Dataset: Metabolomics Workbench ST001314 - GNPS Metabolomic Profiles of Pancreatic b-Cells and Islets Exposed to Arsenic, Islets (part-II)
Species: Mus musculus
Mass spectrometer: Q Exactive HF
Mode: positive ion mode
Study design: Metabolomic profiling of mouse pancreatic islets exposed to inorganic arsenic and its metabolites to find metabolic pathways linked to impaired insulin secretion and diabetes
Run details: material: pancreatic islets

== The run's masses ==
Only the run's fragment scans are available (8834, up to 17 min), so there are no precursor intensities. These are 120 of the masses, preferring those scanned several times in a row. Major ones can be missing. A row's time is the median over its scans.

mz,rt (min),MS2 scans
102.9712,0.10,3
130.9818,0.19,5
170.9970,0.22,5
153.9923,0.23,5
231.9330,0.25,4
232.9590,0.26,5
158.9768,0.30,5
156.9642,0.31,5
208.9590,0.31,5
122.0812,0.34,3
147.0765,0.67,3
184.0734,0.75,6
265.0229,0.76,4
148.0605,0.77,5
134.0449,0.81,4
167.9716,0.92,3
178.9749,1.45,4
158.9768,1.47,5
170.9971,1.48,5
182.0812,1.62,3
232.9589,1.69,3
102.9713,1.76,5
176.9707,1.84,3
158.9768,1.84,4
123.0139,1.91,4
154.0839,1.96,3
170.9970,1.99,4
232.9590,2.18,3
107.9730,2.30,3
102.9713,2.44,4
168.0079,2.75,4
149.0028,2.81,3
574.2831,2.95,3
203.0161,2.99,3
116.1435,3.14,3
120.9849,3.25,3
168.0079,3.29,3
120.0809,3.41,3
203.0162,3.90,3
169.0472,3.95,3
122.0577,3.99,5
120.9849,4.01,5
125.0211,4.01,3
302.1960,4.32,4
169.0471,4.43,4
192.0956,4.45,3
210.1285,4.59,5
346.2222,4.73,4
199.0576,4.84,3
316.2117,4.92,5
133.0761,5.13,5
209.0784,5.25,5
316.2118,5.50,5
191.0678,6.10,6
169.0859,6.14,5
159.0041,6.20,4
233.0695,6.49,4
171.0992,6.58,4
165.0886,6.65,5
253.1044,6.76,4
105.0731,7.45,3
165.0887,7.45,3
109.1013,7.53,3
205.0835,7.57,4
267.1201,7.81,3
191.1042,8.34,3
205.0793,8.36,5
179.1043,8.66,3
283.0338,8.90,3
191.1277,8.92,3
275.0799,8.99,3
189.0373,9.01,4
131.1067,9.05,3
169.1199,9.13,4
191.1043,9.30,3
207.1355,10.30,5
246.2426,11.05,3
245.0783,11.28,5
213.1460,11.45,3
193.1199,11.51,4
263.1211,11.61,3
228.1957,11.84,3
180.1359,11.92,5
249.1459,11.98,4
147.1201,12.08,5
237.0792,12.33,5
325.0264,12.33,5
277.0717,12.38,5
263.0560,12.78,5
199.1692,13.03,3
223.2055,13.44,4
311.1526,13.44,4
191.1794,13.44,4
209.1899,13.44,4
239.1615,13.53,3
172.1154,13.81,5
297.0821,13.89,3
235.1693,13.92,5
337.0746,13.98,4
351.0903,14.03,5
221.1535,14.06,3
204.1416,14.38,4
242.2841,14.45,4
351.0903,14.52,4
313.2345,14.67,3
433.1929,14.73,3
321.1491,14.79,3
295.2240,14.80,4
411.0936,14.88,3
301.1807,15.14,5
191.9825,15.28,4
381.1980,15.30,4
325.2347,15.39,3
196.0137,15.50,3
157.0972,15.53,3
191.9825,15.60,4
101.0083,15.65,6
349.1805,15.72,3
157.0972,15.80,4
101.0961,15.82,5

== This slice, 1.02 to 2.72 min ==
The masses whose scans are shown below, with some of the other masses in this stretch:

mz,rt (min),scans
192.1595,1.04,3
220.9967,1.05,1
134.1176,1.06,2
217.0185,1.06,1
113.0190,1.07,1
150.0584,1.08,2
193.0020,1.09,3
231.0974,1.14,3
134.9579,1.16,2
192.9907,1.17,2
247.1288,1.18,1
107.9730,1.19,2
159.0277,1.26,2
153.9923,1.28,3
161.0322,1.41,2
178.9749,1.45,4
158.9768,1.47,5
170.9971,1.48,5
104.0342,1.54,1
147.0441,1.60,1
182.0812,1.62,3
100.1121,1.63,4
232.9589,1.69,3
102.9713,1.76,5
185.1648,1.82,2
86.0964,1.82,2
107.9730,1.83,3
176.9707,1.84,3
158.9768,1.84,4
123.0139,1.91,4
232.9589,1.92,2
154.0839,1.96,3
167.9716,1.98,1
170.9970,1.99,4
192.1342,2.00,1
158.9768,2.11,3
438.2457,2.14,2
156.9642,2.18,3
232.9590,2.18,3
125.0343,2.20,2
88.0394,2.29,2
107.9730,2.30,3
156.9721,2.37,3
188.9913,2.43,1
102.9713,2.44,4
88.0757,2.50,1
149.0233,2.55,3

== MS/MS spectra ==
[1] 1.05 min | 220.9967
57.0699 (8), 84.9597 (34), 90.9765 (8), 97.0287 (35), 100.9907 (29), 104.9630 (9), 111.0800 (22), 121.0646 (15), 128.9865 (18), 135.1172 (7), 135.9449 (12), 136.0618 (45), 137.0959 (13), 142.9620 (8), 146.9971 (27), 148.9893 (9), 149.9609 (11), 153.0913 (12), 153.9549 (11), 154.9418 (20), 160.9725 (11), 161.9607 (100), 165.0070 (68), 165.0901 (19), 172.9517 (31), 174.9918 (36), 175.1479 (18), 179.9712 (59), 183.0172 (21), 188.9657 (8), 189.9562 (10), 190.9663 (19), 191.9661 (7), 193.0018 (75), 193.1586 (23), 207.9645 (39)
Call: Precursor loses CO to 193.0018, CH2O2 to 174.9918, C2H2O3 to 146.9971.

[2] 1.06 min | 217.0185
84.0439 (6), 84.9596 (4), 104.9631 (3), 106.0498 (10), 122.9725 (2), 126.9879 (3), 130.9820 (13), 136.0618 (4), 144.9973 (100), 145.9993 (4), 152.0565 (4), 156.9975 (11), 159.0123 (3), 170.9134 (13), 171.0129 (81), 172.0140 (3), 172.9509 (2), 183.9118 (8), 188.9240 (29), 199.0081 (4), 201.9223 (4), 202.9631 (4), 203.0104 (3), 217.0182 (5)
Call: Precursor loses CH2O2 to 171.0129, C2H4O2 to 156.9975.

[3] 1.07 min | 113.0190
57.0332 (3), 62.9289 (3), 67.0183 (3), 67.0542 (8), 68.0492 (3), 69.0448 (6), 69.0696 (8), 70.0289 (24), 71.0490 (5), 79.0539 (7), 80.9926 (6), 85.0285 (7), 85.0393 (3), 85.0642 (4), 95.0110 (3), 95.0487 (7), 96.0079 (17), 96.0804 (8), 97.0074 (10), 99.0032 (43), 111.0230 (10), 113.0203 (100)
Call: Precursor loses CH4O to 80.9926.

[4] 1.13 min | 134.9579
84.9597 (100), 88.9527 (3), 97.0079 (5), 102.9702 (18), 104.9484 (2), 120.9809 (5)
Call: Likely inorganic or metal-containing ion. (p = 0.80)

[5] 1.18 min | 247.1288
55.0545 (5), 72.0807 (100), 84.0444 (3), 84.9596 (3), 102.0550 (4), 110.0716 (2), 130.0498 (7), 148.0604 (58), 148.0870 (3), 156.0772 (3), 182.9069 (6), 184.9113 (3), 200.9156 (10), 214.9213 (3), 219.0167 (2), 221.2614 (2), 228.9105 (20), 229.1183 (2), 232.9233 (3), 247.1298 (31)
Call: [M+H]+ of C10H18N2O5; probably Val-Glu, CC(C)C(N)C(=O)NC(CCC(=O)O)C(=O)O or a near isomer. (p = 0.79).
Peaks: m/z 55.0545 C4H7+ | m/z 72.0807 C4H10N+ | m/z 130.0498 C5H8NO3+ | m/z 148.0604 C5H10NO4+ (C5H9NO lost) | m/z 247.1298 C10H19N2O5+ (precursor)

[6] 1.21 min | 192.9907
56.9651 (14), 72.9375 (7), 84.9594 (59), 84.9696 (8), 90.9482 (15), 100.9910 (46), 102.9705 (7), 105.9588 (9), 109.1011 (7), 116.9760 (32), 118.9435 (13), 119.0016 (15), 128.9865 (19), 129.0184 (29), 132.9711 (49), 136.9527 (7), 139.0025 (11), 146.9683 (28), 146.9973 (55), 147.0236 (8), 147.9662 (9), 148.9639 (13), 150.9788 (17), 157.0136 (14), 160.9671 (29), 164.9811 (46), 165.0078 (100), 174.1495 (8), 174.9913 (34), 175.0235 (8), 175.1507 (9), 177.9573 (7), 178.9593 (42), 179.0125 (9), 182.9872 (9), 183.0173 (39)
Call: Likely inorganic or metal-containing ion. (p = 0.80)

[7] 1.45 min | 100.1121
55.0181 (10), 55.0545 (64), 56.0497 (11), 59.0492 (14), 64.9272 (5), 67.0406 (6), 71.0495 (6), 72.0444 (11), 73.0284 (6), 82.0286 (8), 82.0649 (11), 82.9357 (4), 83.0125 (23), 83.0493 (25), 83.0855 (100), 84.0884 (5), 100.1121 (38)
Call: [M+H]+ of C6H13N; best candidate, uncertain: Cyclohexylamine, NC1CCCCC1. (p = 0.57). Likely class: Organonitrogen compounds. A better scan would help confirm this.
Peaks: m/z 55.0545 C4H7+ (C2H7N lost) | m/z 56.0497 C3H6N+ (C3H8 lost) | m/z 83.0855 C6H11+ (NH3 lost) | m/z 100.1121 C6H14N+ (precursor)
Possible structures for C6H13N [M+H]+ (probability): 0.57 Cyclohexylamine, NC1CCCCC1 | 0.43 none of these

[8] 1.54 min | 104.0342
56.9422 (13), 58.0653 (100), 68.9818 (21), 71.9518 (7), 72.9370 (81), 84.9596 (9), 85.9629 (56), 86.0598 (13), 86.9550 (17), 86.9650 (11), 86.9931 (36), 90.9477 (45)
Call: Ion formula probably C3H6NO3+. Some main peaks are unassigned, so the spectrum may be mixed.

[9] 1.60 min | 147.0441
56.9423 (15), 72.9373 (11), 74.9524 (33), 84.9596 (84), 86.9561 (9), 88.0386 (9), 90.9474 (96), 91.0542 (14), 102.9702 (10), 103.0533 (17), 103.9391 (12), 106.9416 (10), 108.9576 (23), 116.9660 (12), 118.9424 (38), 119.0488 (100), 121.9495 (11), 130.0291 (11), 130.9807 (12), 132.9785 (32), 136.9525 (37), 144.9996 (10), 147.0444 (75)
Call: Composition C9H7O2+; not identified further. May be an in-source fragment. Some main peaks are unassigned, so the spectrum may be mixed.

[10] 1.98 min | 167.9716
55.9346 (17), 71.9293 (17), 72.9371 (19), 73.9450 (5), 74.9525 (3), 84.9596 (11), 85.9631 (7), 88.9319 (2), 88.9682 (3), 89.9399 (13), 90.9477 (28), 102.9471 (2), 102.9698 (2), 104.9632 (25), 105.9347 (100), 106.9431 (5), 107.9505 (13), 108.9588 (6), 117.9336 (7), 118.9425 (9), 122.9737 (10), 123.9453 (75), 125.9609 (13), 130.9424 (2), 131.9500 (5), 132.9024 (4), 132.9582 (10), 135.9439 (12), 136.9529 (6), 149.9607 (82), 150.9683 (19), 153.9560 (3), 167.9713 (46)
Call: Likely inorganic or metal-containing ion. (p = 0.80)

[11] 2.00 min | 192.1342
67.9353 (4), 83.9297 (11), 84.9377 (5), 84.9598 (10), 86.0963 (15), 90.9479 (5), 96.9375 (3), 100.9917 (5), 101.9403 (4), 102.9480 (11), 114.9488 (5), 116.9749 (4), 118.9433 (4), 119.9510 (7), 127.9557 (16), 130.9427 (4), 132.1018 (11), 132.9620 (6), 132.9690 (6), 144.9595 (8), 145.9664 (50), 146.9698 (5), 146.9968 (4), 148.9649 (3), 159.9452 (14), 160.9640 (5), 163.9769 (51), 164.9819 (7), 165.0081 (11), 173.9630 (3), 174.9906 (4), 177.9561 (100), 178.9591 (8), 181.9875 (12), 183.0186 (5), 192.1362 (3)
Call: No confident match or formula.

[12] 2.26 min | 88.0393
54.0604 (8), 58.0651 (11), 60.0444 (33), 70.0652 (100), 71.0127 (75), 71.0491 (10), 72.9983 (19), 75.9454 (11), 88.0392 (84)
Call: Likely formula C3H5NO2 ([M+H]+, ion C3H6NO2+).

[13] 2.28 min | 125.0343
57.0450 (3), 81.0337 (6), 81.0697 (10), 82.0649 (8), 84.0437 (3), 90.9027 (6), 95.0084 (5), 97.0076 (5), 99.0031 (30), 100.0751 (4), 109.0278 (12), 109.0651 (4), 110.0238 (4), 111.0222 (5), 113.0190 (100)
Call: Not annotated.

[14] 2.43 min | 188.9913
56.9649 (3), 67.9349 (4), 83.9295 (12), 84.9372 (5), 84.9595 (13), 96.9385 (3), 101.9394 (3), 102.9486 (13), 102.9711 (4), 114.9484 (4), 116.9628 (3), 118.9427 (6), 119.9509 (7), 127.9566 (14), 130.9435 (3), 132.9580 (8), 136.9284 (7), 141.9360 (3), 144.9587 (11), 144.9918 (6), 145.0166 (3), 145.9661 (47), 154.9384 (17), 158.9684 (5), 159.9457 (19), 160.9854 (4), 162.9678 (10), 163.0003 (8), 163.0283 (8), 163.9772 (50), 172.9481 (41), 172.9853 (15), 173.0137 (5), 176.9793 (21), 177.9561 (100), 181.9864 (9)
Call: Likely inorganic or metal-containing ion. (p = 0.80)

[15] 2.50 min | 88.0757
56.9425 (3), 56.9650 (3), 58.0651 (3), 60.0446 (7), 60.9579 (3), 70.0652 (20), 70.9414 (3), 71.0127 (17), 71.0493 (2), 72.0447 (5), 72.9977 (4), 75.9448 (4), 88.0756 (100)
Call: Likely formula C4H9NO ([M+H]+, ion C4H10NO+).

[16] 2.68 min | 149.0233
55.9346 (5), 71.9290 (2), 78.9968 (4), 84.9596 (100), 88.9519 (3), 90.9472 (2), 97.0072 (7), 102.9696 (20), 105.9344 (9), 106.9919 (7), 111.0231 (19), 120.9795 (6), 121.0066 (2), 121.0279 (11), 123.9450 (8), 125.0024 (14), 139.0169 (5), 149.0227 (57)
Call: Likely inorganic or metal-containing ion. A better scan would help confirm this. (p = 0.78)

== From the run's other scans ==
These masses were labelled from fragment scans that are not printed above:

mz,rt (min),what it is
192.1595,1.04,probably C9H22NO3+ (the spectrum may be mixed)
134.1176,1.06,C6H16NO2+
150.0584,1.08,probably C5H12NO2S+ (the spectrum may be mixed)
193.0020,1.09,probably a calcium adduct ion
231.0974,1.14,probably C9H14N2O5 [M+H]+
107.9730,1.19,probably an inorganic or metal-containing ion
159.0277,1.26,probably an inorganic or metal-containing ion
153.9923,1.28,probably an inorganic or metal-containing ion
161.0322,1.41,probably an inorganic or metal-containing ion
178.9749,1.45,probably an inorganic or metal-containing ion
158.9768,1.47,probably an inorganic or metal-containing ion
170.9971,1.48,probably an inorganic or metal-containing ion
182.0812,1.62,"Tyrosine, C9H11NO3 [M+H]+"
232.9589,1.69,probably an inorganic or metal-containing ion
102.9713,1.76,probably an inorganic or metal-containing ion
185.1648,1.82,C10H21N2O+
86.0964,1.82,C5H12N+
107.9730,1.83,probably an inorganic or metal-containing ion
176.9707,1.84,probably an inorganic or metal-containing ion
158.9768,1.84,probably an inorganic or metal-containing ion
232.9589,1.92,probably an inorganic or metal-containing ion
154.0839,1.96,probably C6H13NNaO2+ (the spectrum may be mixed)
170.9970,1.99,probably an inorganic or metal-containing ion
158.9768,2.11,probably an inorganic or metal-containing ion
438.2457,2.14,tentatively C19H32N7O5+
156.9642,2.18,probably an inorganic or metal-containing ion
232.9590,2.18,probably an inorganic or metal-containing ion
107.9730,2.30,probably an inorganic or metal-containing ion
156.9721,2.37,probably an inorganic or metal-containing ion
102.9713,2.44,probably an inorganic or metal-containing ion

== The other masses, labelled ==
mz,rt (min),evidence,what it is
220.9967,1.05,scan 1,unassigned
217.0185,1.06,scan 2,unassigned
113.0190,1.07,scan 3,unassigned
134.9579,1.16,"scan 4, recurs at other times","probably an inorganic or metal-containing ion (perhaps background, or a peak's tail)"
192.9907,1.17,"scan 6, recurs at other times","probably an inorganic or metal-containing ion (perhaps background, or a peak's tail)"
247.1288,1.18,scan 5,"likely Val-Glu or an isomer, C10H18N2O5 [M+H]+"
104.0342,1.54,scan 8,tentatively C3H6NO3+ (the spectrum may be mixed)
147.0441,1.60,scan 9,probably C9H7O2+ (the spectrum may be mixed)
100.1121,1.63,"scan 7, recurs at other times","tentatively Cyclohexylamine, C6H13N [M+H]+, usually a lab contaminant (perhaps background, or a peak's tail)"
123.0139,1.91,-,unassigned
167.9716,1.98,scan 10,probably an inorganic or metal-containing ion
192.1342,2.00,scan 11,unassigned
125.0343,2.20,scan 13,unassigned
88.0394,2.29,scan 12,probably C3H5NO2 [M+H]+
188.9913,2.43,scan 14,probably an inorganic or metal-containing ion
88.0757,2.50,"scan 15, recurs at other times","probably C4H9NO [M+H]+ (perhaps background, or a peak's tail)"
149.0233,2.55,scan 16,probably an inorganic or metal-containing ion